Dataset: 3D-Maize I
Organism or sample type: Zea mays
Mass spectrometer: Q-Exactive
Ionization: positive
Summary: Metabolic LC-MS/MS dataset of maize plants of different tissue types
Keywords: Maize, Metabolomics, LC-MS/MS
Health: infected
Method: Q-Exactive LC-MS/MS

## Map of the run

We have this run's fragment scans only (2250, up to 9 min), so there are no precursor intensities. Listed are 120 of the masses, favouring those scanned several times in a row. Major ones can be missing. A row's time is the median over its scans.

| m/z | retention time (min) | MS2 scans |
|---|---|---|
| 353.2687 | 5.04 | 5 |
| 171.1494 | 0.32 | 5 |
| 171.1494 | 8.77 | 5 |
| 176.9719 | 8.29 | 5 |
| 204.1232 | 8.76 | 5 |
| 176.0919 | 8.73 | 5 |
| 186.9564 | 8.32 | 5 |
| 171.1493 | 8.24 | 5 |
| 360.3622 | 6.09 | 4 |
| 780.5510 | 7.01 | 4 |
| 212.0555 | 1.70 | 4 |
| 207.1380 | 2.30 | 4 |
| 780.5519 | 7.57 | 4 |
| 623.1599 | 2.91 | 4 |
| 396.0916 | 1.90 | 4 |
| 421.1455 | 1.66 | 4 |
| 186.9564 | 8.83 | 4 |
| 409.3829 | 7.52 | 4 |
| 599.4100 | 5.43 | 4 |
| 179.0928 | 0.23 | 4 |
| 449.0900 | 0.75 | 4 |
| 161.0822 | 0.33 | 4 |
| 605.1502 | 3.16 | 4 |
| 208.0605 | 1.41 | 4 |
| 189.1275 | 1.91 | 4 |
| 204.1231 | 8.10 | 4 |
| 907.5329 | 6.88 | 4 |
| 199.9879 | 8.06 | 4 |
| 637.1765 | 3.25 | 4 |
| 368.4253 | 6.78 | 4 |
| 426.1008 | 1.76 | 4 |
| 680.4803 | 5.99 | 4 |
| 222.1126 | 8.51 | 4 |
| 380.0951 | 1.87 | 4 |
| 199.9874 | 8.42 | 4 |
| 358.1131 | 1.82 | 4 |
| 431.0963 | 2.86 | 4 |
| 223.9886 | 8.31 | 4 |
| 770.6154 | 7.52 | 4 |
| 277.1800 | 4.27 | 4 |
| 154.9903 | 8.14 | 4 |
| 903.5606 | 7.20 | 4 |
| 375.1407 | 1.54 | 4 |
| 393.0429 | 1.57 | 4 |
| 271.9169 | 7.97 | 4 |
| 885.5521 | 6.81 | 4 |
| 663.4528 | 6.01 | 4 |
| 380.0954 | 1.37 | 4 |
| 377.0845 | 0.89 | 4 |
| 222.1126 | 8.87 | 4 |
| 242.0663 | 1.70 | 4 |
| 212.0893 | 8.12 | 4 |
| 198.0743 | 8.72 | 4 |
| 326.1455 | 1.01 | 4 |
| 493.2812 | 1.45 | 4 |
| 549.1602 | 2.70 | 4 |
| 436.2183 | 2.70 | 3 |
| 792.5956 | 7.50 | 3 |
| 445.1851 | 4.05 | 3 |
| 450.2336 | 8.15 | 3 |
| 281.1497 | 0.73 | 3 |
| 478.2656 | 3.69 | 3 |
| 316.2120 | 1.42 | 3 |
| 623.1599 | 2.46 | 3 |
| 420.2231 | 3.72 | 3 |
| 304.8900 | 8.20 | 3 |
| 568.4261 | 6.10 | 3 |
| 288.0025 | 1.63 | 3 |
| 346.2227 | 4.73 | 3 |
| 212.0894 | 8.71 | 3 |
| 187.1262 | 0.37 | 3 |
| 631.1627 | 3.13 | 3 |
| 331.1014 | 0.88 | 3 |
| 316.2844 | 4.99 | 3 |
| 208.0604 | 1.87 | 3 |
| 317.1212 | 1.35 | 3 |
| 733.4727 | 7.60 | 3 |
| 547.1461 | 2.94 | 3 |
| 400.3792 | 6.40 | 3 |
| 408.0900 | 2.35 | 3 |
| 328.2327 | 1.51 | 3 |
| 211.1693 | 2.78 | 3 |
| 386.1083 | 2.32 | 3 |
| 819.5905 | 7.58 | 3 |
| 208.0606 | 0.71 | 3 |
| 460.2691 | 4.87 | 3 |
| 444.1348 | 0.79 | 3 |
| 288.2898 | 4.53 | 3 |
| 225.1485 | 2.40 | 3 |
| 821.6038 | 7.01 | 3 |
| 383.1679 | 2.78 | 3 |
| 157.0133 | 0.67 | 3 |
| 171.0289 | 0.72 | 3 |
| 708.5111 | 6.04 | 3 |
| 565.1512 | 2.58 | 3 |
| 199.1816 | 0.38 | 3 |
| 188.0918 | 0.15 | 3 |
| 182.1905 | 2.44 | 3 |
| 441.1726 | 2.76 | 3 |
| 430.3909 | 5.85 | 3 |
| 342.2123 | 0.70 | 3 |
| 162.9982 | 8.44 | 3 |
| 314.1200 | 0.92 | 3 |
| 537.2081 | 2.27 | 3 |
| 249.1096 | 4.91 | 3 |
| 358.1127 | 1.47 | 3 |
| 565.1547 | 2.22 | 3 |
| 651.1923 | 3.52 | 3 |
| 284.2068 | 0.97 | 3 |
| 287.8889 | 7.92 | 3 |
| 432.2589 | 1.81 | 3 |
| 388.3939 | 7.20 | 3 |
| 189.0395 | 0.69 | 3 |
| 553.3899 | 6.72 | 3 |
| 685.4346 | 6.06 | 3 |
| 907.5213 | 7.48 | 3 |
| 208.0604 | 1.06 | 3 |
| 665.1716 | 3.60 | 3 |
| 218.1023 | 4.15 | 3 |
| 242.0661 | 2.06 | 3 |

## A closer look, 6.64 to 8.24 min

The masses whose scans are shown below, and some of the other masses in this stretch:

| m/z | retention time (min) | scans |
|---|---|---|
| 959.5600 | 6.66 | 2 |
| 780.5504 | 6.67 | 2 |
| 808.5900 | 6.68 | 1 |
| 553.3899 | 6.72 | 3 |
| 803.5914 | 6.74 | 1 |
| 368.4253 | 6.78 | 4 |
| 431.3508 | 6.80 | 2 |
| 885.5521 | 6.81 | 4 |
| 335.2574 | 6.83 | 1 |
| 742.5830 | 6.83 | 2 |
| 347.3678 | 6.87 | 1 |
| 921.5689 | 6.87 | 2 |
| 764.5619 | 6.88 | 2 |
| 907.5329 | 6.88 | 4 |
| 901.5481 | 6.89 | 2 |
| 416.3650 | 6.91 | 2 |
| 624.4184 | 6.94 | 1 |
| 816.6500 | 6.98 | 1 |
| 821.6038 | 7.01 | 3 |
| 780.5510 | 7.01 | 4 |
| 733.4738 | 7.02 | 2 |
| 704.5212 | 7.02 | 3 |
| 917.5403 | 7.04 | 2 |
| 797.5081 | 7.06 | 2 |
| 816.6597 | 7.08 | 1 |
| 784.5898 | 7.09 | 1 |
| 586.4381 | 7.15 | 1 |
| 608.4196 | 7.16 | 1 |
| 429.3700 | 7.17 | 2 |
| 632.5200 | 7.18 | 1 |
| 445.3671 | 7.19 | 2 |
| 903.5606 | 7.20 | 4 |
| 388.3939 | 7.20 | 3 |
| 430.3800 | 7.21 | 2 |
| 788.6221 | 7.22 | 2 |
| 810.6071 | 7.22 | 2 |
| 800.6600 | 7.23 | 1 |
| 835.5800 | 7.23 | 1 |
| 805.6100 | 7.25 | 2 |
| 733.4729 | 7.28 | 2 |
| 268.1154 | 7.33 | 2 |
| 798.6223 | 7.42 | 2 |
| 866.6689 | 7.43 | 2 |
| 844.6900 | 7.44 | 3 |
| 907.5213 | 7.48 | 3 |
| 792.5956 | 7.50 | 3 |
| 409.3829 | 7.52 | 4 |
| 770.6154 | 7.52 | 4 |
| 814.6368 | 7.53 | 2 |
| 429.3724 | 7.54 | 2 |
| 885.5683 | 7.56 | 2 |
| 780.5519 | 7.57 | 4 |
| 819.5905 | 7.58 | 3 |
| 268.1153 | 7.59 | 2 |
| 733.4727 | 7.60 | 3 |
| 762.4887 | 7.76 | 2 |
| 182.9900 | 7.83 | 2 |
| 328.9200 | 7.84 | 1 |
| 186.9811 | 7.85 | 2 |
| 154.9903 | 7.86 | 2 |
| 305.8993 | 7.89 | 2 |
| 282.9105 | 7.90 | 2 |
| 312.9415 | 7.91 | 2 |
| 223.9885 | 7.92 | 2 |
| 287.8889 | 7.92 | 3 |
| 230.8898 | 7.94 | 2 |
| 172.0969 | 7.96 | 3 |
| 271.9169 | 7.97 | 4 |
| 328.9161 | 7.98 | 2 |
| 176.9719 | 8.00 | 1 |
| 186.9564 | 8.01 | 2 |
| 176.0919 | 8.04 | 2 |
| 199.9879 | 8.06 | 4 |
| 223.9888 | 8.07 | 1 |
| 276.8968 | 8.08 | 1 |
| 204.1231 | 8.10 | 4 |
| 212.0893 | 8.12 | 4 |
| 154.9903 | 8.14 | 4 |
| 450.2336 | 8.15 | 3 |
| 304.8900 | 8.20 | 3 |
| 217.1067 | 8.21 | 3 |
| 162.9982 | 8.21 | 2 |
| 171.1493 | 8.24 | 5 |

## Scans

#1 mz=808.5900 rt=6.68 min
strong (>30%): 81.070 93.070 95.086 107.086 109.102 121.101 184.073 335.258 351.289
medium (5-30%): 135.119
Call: monogalactosyldiacylglycerol; MGDG 18:3_19:2; C46H78O10; [M+NH4]+.
Peak formulas, by exact mass: 81.070 C6H9+; 93.070 C7H9+; 95.086 C7H11+; 107.086 C8H11+; 109.102 C8H13+; 121.101 C9H13+; 335.258 C21H35O3+; 351.289 C22H39O3+

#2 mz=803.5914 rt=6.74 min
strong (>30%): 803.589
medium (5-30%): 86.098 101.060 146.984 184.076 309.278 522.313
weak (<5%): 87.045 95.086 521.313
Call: Ion formula probably C43H84N2O9P+.
Peak formulas, by exact mass: 95.086 C7H11+; 101.060 C5H9O2+; 146.984 C4H4O4P+; 184.076 C12H10NO+; 309.278 C20H37O2+; 803.589 C43H84N2O9P+ precursor

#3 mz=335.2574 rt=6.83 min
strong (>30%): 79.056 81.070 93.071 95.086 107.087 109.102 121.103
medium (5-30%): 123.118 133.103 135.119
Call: Small ions: 109.102 C8H13+, 95.086 C7H11+, 81.070 C6H9+. Ranked ion formulas (unconfirmed): C21H35O3+, score 0.22.

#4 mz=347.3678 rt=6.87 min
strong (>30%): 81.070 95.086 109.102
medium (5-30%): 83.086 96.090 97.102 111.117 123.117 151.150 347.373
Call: Ion formula probably C25H47+. (p = 0.72).
Peak formulas, by exact mass: 81.070 C6H9+; 83.086 C6H11+; 95.086 C7H11+; 97.102 C7H13+; 109.102 C8H13+; 111.117 C8H15+; 123.117 C9H15+

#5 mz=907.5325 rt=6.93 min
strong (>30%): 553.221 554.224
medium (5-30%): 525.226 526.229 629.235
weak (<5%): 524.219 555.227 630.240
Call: Ion formula probably C55H72N4NaO6+. (p = 0.51).
Ranked candidates for C55H72N4O6 [M+Na]+: Pheophytin-b, C=Cc1c(C)c2cc3nc(c4c5[nH]c(cc6nc(cc1[nH]2)C(C=O)=C6CC)c(C)c5C(=O)C4C(=O)OC)C(CCC(=O)OCC=C(C)CCCC(C)CCCC(C)CCCC(C)C)C3C 0.13; something else 0.87
Peak formulas, by exact mass: 553.221 C33H30N4NaO3+; 629.235 C35H34N4NaO6+

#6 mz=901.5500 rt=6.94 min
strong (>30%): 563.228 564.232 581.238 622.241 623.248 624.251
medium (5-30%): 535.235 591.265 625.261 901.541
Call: Ion formula probably C55H73N4O7+.

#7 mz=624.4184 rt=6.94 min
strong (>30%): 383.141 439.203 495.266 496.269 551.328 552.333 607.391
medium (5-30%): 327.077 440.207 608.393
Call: Ion formula probably C38H59NO4P+. (p = 0.64).
Ranked candidates for C38H55O4P [M+NH4]+: CC(C)(C)c1ccc(OP(=O)(Oc2ccc(C(C)(C)C)cc2C(C)(C)C)Oc2ccc(C(C)(C)C)cc2C(C)(C)C)cc1 (in silico) 0.17; something else 0.83
Peak formulas, by exact mass: 383.141 C22H24O4P+; 439.203 C26H32O4P+; 495.266 C30H40O4P+; 551.328 C34H48O4P+; 607.391 C38H56O4P+

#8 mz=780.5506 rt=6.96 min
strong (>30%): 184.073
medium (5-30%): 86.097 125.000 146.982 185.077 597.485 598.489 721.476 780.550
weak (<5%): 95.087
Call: Probably PC 36:5, C44H78NO8P, as [M+H]+. (p = 0.81).
Peak formulas, by exact mass: 86.097 C5H12N+; 125.000 C2H6O4P+; 184.073 C5H15NO4P+; 597.485 C32H70O7P+; 780.550 C44H79NO8P+ precursor

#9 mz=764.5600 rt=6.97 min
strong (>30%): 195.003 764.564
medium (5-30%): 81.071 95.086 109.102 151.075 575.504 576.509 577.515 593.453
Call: Small ions: 109.102 C8H13+, 95.086 C7H11+, 81.071 C6H9+.

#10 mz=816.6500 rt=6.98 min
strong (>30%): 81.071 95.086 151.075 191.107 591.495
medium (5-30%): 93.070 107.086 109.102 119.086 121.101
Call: Small ions: 121.101 C9H13+, 119.086 C9H11+, 109.102 C8H13+, 107.086 C8H11+, 95.086 C7H11+, 93.070 C7H9+, 81.071 C6H9+.

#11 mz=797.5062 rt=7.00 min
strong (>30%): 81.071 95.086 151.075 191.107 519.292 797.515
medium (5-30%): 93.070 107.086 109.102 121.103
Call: Small ions: 109.102 C8H13+, 107.086 C8H11+, 95.086 C7H11+, 93.070 C7H9+.

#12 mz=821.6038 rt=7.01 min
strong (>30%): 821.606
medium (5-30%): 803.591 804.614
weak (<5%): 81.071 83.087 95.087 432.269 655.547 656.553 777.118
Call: Ion formula probably C50H81N2O7+. (p = 0.51).
Ranked candidates for C50H80N2O7 [M+H]+: CCC1CC2C(C#CCC3CC(O)C(OC)CC3C3OC4C(CCC5C6C(CC(O)CC6OC)CC6(CCC(C6)C2CCC2CCCCC2)C54)C3COC(C)=O)NC1N 0.34; something else 0.66
Peak formulas, by exact mass: 83.087 C6H11+; 432.269 C32H34N+; 655.547 C46H71O2+; 803.591 C50H79N2O6+; 821.606 C50H81N2O7+ precursor

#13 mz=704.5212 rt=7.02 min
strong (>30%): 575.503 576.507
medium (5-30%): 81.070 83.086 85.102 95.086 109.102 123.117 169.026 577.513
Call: Likely formula C38H71O8P ([M+NH4]+, ion C38H75NO8P+). (p = 0.97). Likely class: Glycerophospholipids.
Peak formulas, by exact mass: 81.070 C6H9+; 83.086 C6H11+; 85.102 C6H13+; 95.086 C7H11+; 109.102 C8H13+; 123.117 C9H15+; 169.026 C4H10O5P+; 575.503 C37H67O4+

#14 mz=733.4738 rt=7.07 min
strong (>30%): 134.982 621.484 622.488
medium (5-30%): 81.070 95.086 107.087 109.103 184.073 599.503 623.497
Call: Tentatively CCCCCC=CCC=CCCCCCCCC(=O)OCC(COP(=O)(O)OC)OC(=O)CCCCCCCC=CCC=CCCCCC or a related isomer (C40H71O8P, [M+Na]+). This scan alone may not settle the call. (p = 0.55).
Peak formulas, by exact mass: 81.070 C6H9+; 95.086 C7H11+; 134.982 CH5NaO4P+

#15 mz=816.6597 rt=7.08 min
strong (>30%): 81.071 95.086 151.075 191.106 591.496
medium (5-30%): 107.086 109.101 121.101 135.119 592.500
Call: Small ions: 121.101 C9H13+, 109.101 C8H13+, 107.086 C8H11+, 95.086 C7H11+, 81.071 C6H9+.

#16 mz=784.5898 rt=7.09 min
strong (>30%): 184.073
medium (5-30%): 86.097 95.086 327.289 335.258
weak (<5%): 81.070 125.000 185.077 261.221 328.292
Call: A weak lead: PC O-36:4;O, C44H82NO8P, [M+H]+. Another ion of the same compound would help confirm this. (p = 0.53).
Peak formulas, by exact mass: 86.097 C5H12N+; 95.086 C7H11+; 125.000 C2H6O4P+; 184.073 C5H15NO4P+; 261.221 C18H29O+; 327.289 C20H39O3+; 335.258 C21H35O3+

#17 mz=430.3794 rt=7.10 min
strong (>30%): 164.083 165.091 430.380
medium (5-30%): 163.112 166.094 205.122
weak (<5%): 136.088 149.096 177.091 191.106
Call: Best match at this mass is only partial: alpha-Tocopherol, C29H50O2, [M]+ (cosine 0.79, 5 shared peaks).

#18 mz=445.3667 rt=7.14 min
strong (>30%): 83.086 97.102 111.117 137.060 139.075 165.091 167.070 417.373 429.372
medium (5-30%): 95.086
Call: The ion is C29H49O3+. This scan alone may not settle the call. (p = 0.91).
Peak formulas, by exact mass: 83.086 C6H11+; 95.086 C7H11+; 97.102 C7H13+; 111.117 C8H15+; 137.060 C8H9O2+; 139.075 C8H11O2+; 165.091 C10H13O2+; 167.070 C9H11O3+; 417.373 C28H49O2+

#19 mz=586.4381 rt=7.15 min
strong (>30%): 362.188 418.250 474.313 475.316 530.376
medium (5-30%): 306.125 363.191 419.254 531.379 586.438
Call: Likely formula C36H60NO3P ([M+H]+, ion C36H61NO3P+). (p = 0.83). Likely class: Benzene and substituted derivatives.
Ranked candidates for C36H60NO3P [M+H]+: CCCCN(CCCC)P(=O)(Oc1ccc(C(C)(C)C)cc1C(C)(C)C)Oc1ccc(C(C)(C)C)cc1C(C)(C)C (in silico) 0.11; CC(C)(C)c1cc(C(C)(C)C)c(OP(N)(=O)Oc2c(C(C)(C)C)cc(C(C)(C)C)cc2C(C)(C)C)c(C(C)(C)C)c1 (in silico) 0.03; something else 0.86
Peak formulas, by exact mass: 306.125 C16H21NO3P+; 362.188 C20H29NO3P+; 418.250 C24H37NO3P+; 474.313 C28H45NO3P+; 530.376 C32H53NO3P+; 586.438 C36H61NO3P+ precursor

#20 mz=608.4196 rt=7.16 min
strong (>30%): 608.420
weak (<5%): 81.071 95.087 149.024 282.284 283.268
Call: Appears at about the same time as scan 19, and together they fit one molecule, C36H60NO3P, as [M+H]+ there and [M+Na]+ here. So this ion is probably C36H60NNaO3P+.

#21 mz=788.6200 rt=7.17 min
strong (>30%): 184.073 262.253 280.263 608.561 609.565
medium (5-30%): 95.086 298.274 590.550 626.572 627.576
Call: Small ions: 95.086 C7H11+.

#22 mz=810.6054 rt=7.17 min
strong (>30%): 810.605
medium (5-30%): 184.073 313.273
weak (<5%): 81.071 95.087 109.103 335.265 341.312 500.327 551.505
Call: Likely formula C46H84NO8P ([M+H]+, ion C46H85NO8P+). (p = 0.90). Likely class: Glycerophospholipids. This scan alone may not settle the call.
Peak formulas, by exact mass: 184.073 C5H15NO4P+; 313.273 C19H37O3+; 500.327 C27H49O6P+•; 551.505 C35H67O4+; 810.605 C46H85NO8P+ precursor

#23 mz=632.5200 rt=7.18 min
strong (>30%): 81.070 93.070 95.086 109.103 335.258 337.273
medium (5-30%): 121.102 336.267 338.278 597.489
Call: Small ions: 121.102 C9H13+, 95.086 C7H11+, 93.070 C7H9+, 81.070 C6H9+.

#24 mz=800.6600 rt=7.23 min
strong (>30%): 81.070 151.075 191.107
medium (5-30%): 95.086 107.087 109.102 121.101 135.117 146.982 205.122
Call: Small ions: 135.117 C10H15+, 121.101 C9H13+, 109.102 C8H13+, 95.086 C7H11+, 81.070 C6H9+.

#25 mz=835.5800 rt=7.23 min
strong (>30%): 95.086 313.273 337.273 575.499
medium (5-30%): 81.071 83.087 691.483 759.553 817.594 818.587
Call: Small ions: 95.086 C7H11+.

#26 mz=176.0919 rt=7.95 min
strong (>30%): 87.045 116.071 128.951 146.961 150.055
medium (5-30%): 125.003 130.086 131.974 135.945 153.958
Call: Likely formula C7H13NO4 ([M+H]+, ion C7H14NO4+). Much of the strong signal is not assigned to this ion.

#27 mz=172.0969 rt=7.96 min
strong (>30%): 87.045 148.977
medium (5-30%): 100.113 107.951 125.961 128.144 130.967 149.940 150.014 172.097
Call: Likely formula C8H13NO3 ([M+H]+, ion C8H14NO3+). Much of the strong signal is not assigned to this ion.

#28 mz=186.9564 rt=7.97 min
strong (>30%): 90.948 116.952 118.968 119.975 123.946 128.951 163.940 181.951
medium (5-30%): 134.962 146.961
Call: Reads as inorganic or metal-containing ion. (p = 0.80)

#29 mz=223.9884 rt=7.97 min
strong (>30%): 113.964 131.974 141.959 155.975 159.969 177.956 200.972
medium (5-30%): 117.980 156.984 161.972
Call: Reads as inorganic or metal-containing ion. (p = 0.80)

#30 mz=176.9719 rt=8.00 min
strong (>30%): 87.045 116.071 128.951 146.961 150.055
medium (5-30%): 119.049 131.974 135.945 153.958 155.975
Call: Mass differences fit CH2O to 146.961.

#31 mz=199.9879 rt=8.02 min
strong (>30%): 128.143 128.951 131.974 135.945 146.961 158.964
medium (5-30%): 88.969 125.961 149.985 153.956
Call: Reads as inorganic or metal-containing ion. (p = 0.80)

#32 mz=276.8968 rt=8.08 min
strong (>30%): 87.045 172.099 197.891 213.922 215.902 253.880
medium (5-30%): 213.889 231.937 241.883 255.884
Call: Reads as inorganic or metal-containing ion. (p = 0.80)

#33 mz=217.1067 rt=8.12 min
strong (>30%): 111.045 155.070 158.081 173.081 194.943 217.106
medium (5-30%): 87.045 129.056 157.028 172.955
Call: The ion is C10H17O5+. This scan alone may not settle the call.

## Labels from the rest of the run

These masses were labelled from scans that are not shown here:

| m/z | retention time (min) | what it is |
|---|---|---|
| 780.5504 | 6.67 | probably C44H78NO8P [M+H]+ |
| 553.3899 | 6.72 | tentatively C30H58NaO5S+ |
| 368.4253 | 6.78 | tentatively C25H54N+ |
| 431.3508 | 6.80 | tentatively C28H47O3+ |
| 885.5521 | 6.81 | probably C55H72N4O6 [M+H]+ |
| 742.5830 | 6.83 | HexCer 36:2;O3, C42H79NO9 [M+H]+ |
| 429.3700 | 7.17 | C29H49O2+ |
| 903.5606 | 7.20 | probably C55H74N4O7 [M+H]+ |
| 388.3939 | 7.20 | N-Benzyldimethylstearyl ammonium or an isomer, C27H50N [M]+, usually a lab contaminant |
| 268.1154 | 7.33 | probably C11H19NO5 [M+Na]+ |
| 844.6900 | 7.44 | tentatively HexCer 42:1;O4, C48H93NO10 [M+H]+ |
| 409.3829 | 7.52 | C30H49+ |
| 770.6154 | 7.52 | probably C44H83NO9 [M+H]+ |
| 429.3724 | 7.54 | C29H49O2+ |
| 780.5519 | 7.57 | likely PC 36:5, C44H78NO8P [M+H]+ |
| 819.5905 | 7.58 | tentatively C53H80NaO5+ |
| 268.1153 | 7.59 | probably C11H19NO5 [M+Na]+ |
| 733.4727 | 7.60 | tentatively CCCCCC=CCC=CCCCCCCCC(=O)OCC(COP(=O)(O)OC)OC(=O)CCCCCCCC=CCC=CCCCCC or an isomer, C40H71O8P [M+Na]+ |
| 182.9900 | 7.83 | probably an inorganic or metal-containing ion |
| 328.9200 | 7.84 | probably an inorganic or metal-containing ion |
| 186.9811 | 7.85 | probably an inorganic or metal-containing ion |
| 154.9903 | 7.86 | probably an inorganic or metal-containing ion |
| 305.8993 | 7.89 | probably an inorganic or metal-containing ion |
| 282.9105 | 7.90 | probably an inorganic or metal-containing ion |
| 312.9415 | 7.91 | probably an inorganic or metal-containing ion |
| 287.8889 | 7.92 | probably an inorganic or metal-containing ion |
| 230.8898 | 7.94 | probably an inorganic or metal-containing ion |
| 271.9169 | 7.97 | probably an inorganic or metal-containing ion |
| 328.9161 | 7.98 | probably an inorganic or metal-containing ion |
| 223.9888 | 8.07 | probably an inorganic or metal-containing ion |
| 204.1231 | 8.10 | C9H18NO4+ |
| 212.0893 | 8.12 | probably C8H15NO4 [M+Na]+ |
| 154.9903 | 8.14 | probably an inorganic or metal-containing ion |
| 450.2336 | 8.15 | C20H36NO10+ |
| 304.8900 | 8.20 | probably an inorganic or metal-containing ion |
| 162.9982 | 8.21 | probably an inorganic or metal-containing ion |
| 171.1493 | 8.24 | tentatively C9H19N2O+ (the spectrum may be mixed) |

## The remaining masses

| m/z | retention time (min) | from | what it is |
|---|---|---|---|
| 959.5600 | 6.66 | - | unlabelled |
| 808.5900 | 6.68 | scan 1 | MGDG 18:3_19:2, C46H78O10 [M+NH4]+ |
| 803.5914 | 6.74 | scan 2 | tentatively C43H84N2O9P+ |
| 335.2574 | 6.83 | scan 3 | unlabelled |
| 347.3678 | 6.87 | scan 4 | tentatively C25H47+ |
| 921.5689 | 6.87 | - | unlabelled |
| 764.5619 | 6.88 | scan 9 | unlabelled |
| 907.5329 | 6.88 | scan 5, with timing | probably [M+Na]+ of the molecule that gives 885.5521 (C55H72N4O6) |
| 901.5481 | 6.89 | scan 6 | tentatively C55H73N4O7+ |
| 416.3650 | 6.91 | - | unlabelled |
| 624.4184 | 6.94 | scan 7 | tentatively C38H59NO4P+ |
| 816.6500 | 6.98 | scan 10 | unlabelled |
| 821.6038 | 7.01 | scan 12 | tentatively C50H81N2O7+ |
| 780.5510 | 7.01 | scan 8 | likely PC 36:5, C44H78NO8P [M+H]+ |
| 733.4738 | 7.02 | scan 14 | tentatively CCCCCC=CCC=CCCCCCCCC(=O)OCC(COP(=O)(O)OC)OC(=O)CCCCCCCC=CCC=CCCCCC or an isomer, C40H71O8P [M+Na]+ |
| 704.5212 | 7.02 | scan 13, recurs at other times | probably C38H71O8P [M+NH4]+ (perhaps background, or a peak's tail) |
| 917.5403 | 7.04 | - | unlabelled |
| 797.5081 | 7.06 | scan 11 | unlabelled |
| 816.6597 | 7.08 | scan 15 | unlabelled |
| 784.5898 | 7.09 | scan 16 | tentatively PC O-36:4;O, C44H82NO8P [M+H]+ |
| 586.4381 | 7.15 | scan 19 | probably C36H60NO3P [M+H]+ |
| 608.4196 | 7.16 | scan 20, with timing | probably [M+Na]+ of the molecule that gives 586.4381 (C36H60NO3P) |
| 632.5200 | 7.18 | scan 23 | unlabelled |
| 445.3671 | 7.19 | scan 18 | probably C29H49O3+ |
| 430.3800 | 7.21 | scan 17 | unlabelled |
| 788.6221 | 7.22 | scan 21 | unlabelled |
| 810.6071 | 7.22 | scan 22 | probably C46H84NO8P [M+H]+ |
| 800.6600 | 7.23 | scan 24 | unlabelled |
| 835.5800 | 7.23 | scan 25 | unlabelled |
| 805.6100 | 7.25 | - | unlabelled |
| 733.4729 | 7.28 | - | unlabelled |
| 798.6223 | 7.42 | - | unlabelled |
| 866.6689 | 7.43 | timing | probably [M+Na]+ of the molecule that gives 844.6900 (tentatively HexCer 42:1;O4) |
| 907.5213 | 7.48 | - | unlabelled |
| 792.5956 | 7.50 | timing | probably [M+Na]+ of the molecule that gives 770.6154 (C44H83NO9) |
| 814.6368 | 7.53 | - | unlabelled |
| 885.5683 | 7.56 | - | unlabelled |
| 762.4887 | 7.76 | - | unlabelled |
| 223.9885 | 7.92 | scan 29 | probably an inorganic or metal-containing ion |
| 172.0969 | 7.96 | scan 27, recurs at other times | probably C8H13NO3 [M+H]+ (the spectrum may be mixed) (perhaps background, or a peak's tail) |
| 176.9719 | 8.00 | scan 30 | unlabelled |
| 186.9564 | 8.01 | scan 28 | probably an inorganic or metal-containing ion |
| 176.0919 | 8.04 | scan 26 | probably C7H13NO4 [M+H]+ (the spectrum may be mixed) |
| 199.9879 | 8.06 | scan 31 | probably an inorganic or metal-containing ion |
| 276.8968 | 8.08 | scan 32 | probably an inorganic or metal-containing ion |
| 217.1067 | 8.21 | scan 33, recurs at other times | probably C10H17O5+ (perhaps background, or a peak's tail) |

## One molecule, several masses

- At 6.81 min, 2 masses probably come from one molecule, C55H72N4O6: 885.5521 [M+H]+ and 907.5329 [M+Na]+.
- At 7.15 min, 2 masses probably come from one molecule, C36H60NO3P: 586.4381 [M+H]+ and 608.4196 [M+Na]+.
- At 7.44 min, 2 masses probably come from one molecule, tentatively HexCer 42:1;O4 (C48H93NO10): 844.6900 [M+H]+ and 866.6689 [M+Na]+.
- At 7.52 min, 2 masses probably come from one molecule, C44H83NO9: 770.6154 [M+H]+ and 792.5956 [M+Na]+.